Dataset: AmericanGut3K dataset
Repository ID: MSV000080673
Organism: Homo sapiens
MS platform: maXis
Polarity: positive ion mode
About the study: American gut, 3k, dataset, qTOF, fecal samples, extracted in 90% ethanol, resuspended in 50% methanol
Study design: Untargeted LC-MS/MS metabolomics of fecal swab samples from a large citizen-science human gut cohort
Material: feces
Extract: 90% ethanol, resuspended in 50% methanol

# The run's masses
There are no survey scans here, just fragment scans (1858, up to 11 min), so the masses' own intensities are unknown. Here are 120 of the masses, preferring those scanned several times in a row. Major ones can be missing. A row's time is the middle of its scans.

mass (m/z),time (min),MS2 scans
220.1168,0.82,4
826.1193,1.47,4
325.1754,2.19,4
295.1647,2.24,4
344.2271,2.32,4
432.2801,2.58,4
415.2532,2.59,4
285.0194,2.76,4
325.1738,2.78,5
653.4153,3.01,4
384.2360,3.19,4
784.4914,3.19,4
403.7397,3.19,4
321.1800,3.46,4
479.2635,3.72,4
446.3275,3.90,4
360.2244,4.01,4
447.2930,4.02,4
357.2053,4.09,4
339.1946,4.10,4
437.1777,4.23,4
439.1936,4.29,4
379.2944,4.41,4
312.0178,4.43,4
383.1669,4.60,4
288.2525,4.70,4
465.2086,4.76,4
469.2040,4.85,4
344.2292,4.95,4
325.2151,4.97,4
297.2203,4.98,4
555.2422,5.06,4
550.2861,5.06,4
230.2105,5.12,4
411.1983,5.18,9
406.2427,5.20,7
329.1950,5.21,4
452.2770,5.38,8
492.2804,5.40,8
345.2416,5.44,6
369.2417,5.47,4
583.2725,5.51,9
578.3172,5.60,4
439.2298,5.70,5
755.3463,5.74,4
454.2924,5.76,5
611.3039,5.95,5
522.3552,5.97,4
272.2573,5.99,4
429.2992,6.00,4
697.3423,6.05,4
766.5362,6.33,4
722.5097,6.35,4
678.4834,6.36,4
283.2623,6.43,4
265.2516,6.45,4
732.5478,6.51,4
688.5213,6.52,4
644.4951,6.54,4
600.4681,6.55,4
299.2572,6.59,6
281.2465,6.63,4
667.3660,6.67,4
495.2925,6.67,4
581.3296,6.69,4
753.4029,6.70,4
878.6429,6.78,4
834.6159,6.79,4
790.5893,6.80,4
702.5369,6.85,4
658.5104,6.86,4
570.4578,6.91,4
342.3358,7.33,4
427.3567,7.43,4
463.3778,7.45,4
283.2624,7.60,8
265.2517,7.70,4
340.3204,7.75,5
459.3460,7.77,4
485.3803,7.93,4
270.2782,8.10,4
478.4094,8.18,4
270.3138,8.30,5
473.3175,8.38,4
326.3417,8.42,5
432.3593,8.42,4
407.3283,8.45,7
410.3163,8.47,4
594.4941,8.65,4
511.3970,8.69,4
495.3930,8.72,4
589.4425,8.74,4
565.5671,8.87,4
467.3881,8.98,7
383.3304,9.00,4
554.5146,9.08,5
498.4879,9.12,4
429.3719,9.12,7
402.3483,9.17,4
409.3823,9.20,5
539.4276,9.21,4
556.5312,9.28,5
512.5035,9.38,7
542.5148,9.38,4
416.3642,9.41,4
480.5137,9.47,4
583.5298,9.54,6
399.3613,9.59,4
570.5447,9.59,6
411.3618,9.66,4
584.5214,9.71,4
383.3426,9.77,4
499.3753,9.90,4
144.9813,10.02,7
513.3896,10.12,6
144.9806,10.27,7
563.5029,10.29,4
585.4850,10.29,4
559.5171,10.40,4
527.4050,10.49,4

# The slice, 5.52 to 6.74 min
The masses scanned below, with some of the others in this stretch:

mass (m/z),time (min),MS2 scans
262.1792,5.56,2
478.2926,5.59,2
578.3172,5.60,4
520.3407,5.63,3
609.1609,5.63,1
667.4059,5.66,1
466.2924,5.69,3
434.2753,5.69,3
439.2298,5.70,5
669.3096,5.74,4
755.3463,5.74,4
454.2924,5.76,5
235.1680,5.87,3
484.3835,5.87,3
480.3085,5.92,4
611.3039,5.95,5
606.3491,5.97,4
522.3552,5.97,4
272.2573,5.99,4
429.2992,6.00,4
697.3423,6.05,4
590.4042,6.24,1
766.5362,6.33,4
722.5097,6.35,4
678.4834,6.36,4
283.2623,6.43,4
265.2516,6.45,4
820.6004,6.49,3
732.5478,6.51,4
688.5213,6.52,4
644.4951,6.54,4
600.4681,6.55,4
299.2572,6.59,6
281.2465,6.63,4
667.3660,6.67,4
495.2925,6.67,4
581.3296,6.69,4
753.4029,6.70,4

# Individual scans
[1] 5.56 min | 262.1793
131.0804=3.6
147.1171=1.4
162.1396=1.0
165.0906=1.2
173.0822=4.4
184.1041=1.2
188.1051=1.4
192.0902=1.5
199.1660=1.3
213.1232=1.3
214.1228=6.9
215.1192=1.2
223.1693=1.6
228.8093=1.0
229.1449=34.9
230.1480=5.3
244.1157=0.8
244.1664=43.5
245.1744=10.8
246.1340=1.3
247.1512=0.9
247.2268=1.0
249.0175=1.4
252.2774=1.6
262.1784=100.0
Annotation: Ion C16H24NO2+, likely [M+H]+ of C16H23NO2; structure open.
Peaks:
- m/z 173.0822 C11H11NO+•
- m/z 229.1449 C15H19NO+•
- m/z 244.1664 C16H22NO+ (H2O lost)
- m/z 245.1744 C16H23NO+•
- m/z 262.1784 C16H24NO2+ (precursor)

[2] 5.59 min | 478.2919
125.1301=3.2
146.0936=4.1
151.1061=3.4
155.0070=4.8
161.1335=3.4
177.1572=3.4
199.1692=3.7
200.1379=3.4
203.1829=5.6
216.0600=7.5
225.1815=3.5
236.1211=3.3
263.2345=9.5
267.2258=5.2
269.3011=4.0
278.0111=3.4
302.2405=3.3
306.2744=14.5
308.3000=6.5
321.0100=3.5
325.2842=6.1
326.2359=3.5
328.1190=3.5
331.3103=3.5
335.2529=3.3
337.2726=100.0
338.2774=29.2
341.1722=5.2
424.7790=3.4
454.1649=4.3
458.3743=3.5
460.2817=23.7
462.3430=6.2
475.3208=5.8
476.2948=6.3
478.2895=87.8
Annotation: [M+H]+ of LPE 18:2, C23H44NO7P (rule-based lipid annotation). The chain is known only by its carbons and double bonds.
Peaks:
- m/z 216.0600 C5H15NO6P+
- m/z 263.2345 C18H31O+
- m/z 337.2726 C21H37O3+
- m/z 460.2817 C23H43NO6P+ (H2O lost)
- m/z 478.2895 C23H45NO7P+ (precursor)

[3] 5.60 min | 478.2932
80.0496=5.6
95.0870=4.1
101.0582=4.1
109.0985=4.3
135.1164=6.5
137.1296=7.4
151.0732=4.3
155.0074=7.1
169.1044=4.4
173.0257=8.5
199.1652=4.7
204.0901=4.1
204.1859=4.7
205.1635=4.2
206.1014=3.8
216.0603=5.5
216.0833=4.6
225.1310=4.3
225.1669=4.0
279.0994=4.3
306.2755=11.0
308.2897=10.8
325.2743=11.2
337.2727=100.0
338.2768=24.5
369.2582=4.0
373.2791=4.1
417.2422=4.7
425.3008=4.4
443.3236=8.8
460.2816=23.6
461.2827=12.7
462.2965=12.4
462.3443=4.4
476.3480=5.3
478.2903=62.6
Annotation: Level 3: LPE 18:2 | C23H44NO7P | [M+H]+. The chain is known only by its carbons and double bonds.
Peaks:
- m/z 80.0496 C5H6N+
- m/z 101.0582 C5H9O2+
- m/z 135.1164 C10H15+
- m/z 151.0732 C9H11O2+
- m/z 216.0603 C5H15NO6P+
- m/z 306.2755 C20H36NO+
- m/z 337.2727 C21H37O3+
- m/z 460.2816 C23H43NO6P+ (H2O lost)
- m/z 478.2903 C23H45NO7P+ (precursor)

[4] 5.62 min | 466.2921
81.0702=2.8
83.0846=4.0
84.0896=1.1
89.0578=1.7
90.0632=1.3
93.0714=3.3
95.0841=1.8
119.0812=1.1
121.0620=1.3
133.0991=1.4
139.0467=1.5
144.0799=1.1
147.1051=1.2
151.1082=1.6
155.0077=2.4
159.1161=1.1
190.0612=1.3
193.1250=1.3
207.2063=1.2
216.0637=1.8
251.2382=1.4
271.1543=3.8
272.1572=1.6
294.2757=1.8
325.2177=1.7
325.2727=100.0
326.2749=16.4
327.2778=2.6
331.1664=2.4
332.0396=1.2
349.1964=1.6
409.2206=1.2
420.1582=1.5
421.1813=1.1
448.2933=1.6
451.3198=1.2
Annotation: Lipid: LPE 17:1 (C22H44NO7P, [M+H]+).
Peaks:
- m/z 325.2727 C20H37O3+

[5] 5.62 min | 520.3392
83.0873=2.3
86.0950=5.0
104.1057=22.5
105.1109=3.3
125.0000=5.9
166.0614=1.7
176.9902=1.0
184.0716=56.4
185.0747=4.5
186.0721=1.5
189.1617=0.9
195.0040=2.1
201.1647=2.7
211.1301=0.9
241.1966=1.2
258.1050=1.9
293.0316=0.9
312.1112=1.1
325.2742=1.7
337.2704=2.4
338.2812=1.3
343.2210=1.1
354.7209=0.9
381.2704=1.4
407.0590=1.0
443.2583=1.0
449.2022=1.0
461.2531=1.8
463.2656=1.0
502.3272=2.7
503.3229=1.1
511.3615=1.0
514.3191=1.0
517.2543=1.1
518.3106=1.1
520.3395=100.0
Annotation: Level 3: LPC 18:2 | C26H50NO7P | [M+H]+. The chain is known only by its carbons and double bonds.
Peaks:
- m/z 86.0950 C5H12N+
- m/z 104.1057 C5H14NO+
- m/z 184.0716 C5H15NO4P+
- m/z 337.2704 C21H37O3+
- m/z 502.3272 C26H49NO6P+ (H2O lost)
- m/z 520.3395 C26H51NO7P+ (precursor)

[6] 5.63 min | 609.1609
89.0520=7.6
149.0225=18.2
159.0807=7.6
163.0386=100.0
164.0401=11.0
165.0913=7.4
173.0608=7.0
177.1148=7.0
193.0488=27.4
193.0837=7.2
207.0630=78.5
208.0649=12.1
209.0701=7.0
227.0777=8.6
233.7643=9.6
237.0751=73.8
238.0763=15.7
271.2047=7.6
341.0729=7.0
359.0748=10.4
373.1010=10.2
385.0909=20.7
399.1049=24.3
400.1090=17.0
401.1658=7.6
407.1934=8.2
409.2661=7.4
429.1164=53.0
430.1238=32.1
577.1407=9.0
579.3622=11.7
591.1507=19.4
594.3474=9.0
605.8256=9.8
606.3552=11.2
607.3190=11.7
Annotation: Ion C31H29O13+, likely [M+H]+ of C31H28O13; structure open.
Peaks:
- m/z 149.0225 C8H5O3+
- m/z 163.0386 C9H7O3+
- m/z 193.0488 C10H9O4+
- m/z 193.0837 C11H13O3+
- m/z 207.0630 C11H11O4+
- m/z 237.0751 C12H13O5+
- m/z 359.0748 C18H15O8+
- m/z 385.0909 C20H17O8+
- m/z 399.1049 C21H19O8+
- m/z 400.1090 C28H16O3+•
- m/z 429.1164 C22H21O9+
- m/z 430.1238 C22H22O9+•

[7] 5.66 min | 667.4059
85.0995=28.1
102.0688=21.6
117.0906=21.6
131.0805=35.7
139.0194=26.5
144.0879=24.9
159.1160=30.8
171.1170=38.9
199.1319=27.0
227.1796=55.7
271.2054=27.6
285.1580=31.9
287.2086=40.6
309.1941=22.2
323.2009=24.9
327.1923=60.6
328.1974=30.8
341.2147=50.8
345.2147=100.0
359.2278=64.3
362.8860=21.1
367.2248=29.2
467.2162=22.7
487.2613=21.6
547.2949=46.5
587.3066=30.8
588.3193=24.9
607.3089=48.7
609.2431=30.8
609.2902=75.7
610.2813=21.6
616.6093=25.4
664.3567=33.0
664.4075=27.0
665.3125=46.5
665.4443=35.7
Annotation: Fragments with one fitting formula: 159.1160 C12H15+, 117.0906 C6H13O2+, 85.0995 C6H13+. No confident formula. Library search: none.

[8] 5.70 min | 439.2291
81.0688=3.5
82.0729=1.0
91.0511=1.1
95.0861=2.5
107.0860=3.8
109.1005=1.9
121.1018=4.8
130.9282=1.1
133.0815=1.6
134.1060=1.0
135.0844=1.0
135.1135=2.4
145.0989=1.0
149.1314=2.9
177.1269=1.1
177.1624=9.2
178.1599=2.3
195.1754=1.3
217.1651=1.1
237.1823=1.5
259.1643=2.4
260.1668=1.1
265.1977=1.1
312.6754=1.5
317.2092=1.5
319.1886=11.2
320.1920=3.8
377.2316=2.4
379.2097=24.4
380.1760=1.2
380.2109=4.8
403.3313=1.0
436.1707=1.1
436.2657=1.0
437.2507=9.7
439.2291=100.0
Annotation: Ion C21H36NaO8+, likely [M+Na]+ of C21H36O8; structure open.
Peaks:
- m/z 81.0688 C6H9+
- m/z 109.1005 C8H13+
- m/z 145.0989 C11H13+
- m/z 149.1314 C11H17+
- m/z 177.1269 C12H17O+
- m/z 177.1624 C13H21+
- m/z 259.1643 C15H24NaO2+
- m/z 265.1977 C13H29O5+
- m/z 317.2092 C20H29O3+
- m/z 319.1886 C19H27O4+
- m/z 379.2097 C21H31O6+
- m/z 439.2291 C21H36NaO8+ (precursor)

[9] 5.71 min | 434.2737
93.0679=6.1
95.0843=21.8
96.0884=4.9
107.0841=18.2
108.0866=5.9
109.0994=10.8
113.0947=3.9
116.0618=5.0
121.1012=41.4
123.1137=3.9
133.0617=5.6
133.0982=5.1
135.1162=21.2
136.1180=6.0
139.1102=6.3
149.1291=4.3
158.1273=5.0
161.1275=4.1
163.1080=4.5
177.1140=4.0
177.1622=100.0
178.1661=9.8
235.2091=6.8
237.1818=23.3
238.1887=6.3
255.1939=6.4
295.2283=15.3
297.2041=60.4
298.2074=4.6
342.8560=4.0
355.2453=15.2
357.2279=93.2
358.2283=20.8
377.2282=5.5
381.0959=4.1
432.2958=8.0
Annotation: Appears at about the same time as scan 8, and the two masses fit one molecule, C21H36O8, as [M+Na]+ there and [M+NH4]+ here. That would make the ion C21H40NO8+.
Peaks:
- m/z 95.0843 C7H11+
- m/z 107.0841 C8H11+
- m/z 109.0994 C8H13+
- m/z 121.1012 C9H13+
- m/z 135.1162 C10H15+
- m/z 139.1102 C9H15O+
- m/z 177.1622 C13H21+
- m/z 237.1818 C15H25O2+
- m/z 255.1939 C15H27O3+
- m/z 297.2041 C17H29O4+
- m/z 355.2453 C20H35O5+ (CH5NO3 lost)
Candidates for C21H36O8 [M+NH4]+, with the chance of each:
- [7-acetyloxy-4,4-bis(3-acetyloxypropyl)heptyl] acetate, CC(=O)OCCCC(CCCOC(C)=O)(CCCOC(C)=O)CCCOC(C)=O, p=7%
- [(2S,3S,4R)-2,3,4-triacetyloxytridecyl] acetate, CCCCCCCCCC(OC(C)=O)C(OC(C)=O)C(COC(C)=O)OC(C)=O, p=5%
- not listed, p=88%

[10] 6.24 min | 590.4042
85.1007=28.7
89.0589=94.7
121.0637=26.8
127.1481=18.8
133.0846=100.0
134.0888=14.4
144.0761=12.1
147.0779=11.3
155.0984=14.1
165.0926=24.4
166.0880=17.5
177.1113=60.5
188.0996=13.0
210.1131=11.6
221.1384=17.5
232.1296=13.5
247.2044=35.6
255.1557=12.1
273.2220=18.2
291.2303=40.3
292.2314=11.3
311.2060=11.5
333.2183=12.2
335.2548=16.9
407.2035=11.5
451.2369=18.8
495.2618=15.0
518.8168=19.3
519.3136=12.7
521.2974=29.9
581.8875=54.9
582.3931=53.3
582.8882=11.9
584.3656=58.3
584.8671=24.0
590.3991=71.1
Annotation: Fragments with one fitting formula: 127.1481 C9H19+, 89.0589 C4H9O2+, 85.1007 C6H13+. Possible markers: 89.0589 (polyethylene glycol unit). Formula candidates: C31H60NO7S+ 0.10. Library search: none.

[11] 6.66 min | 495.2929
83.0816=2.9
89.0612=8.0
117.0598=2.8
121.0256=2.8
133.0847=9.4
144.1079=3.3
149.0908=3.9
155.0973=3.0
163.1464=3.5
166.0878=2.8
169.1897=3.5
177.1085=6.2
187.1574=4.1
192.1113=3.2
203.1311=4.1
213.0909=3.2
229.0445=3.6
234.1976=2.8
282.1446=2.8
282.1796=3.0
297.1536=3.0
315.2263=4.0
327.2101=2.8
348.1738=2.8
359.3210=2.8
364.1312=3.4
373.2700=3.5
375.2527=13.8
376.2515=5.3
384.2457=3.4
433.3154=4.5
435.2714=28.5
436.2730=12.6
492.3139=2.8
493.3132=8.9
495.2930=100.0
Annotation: Ion C25H44NaO8+, likely [M+Na]+ of C25H44O8; structure open. This scan alone may not settle the call.
Peaks:
- m/z 121.0256 C5H6NaO2+
- m/z 133.0847 C6H13O3+
- m/z 163.1464 C12H19+
- m/z 297.1536 C12H25O8+
- m/z 315.2263 C19H32NaO2+
- m/z 327.2101 C16H32NaO5+
- m/z 375.2527 C23H35O4+
- m/z 495.2930 C25H44NaO8+ (precursor)

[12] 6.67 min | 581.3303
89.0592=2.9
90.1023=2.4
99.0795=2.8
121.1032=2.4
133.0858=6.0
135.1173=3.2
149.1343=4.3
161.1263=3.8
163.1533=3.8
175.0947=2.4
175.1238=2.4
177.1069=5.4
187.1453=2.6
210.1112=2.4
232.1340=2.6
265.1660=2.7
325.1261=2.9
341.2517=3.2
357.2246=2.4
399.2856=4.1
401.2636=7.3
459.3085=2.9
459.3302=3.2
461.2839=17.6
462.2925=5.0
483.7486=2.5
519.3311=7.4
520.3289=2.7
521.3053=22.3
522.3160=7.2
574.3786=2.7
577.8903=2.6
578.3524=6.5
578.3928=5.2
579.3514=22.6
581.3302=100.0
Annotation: Losses from the precursor: C2H4O2 to 521.3053, C6H12O6 to 401.2636. Fragments with one fitting formula: 163.1533 C6H19N4O+, 133.0858 C6H13O3+, 90.1023 C3H12N3+, 89.0592 C4H9O2+. Possible markers: 133.0858 (polyethylene glycol unit). No confident formula. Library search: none.

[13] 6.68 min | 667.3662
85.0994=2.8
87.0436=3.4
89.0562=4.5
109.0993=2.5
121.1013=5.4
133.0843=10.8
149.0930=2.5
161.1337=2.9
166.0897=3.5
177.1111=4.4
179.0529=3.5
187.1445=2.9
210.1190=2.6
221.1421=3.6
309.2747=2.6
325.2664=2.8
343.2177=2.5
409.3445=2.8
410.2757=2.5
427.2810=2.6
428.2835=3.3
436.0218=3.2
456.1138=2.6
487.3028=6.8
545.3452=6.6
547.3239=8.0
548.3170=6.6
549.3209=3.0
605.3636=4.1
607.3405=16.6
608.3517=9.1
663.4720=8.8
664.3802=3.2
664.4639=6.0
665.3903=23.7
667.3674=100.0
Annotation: Losses from the precursor: C2H4O2 to 607.3405, C6H12O6 to 487.3028. Fragments with one fitting formula: 121.1013 C9H13+, 87.0436 C4H7O2+. No confident formula. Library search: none.

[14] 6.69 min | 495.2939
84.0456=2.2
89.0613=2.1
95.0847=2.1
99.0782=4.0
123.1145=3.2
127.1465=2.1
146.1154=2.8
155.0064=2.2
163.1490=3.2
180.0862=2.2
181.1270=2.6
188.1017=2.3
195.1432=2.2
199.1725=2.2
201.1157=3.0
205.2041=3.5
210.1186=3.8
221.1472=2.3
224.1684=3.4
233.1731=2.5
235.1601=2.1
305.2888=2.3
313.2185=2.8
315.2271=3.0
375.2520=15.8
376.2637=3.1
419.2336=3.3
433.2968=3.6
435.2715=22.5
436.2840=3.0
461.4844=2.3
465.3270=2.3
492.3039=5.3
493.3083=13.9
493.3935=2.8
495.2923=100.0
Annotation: Ion formula C25H44NaO8+; adduct and structure open. This scan alone may not settle the call.

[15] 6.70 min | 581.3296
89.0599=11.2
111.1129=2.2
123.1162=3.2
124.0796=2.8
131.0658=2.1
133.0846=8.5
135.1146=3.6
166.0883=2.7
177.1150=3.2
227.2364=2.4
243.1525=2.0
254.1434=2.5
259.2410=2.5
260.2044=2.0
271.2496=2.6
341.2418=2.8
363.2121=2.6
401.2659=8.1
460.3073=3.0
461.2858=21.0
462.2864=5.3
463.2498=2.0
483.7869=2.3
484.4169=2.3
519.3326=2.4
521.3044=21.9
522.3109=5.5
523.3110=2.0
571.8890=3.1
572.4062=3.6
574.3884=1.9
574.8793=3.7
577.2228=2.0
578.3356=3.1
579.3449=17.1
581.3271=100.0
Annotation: Tentative composition C29H50NaO10+.
Peaks:
- m/z 89.0599 C4H9O2+
- m/z 123.1162 C9H15+
- m/z 133.0846 C6H13O3+
- m/z 227.2364 C15H31O+
- m/z 259.2410 C19H31+
- m/z 341.2418 C21H34NaO2+
- m/z 401.2659 C23H38NaO4+
- m/z 521.3044 C27H46NaO8+ (C2H4O2 lost)
- m/z 522.3109 C27H47NaO8+•
- m/z 581.3271 C29H50NaO10+ (precursor)

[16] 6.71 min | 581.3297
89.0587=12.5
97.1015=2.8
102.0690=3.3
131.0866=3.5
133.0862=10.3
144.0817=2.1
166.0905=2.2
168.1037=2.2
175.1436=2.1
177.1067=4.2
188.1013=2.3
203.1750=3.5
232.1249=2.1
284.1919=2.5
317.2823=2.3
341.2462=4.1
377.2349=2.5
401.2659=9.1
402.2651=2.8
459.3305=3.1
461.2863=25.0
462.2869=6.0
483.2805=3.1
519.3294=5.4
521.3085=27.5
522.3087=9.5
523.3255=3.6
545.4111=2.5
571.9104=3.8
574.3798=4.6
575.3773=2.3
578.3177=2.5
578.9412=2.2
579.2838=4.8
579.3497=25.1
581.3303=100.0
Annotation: Tentative composition C31H49O10+. This scan alone may not settle the call.
Peaks:
- m/z 89.0587 C4H9O2+
- m/z 97.1015 C7H13+
- m/z 317.2823 C22H37O+
- m/z 341.2462 C23H33O2+
- m/z 401.2659 C25H37O4+
- m/z 461.2863 C27H41O6+
- m/z 519.3294 C30H47O7+ (CH2O3 lost)
- m/z 521.3085 C29H45O8+ (C2H4O2 lost)
- m/z 523.3255 C29H47O8+ (C2H2O2 lost)
- m/z 581.3303 C31H49O10+ (precursor)

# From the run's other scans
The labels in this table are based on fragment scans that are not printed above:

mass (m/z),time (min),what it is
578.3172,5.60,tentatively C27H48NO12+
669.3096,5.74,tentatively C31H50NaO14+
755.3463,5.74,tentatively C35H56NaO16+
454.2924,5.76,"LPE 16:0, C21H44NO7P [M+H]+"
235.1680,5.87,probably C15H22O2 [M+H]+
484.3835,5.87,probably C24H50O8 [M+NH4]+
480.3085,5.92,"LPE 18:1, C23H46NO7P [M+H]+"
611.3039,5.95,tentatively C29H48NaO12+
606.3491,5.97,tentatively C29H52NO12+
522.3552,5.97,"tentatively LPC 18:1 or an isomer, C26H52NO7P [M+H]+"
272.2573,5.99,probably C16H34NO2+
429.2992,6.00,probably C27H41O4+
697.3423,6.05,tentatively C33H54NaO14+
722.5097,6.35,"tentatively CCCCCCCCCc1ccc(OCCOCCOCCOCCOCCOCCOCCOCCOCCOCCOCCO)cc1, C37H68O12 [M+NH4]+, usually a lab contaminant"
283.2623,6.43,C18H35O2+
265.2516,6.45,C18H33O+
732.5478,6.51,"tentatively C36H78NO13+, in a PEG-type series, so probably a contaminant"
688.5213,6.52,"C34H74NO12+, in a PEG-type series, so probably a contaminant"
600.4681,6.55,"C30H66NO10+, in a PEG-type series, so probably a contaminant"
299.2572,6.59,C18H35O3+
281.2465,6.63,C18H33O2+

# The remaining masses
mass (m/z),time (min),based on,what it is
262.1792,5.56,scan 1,probably C16H23NO2 [M+H]+
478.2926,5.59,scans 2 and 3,"LPE 18:2, C23H44NO7P [M+H]+"
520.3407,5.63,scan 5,"LPC 18:2, C26H50NO7P [M+H]+"
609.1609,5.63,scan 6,probably C31H28O13 [M+H]+
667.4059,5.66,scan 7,no label
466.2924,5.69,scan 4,"LPE 17:1, C22H44NO7P [M+H]+"
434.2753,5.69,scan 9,probably C21H36O8 [M+NH4]+
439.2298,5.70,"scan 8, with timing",probably [M+Na]+ of the molecule that gives 434.2753 (C21H36O8)
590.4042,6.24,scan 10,no label
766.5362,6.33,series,"probably a PEG-type polymer or detergent, in a series 44.026 Da apart in neutral mass"
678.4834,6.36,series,"probably a PEG-type polymer or detergent, in a series 44.026 Da apart in neutral mass"
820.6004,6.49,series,"probably a PEG-type polymer or detergent, in a series 44.026 Da apart in neutral mass"
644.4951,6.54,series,"probably a PEG-type polymer or detergent, in a series 44.026 Da apart in neutral mass"
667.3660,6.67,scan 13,no label
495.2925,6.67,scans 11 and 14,probably C25H44O8 [M+Na]+
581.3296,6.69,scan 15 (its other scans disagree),tentatively C29H50NaO10+
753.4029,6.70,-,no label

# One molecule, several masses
- At 5.69 min, 2 masses probably come from one molecule, C21H36O8: 434.2753 [M+NH4]+ and 439.2298 [M+Na]+.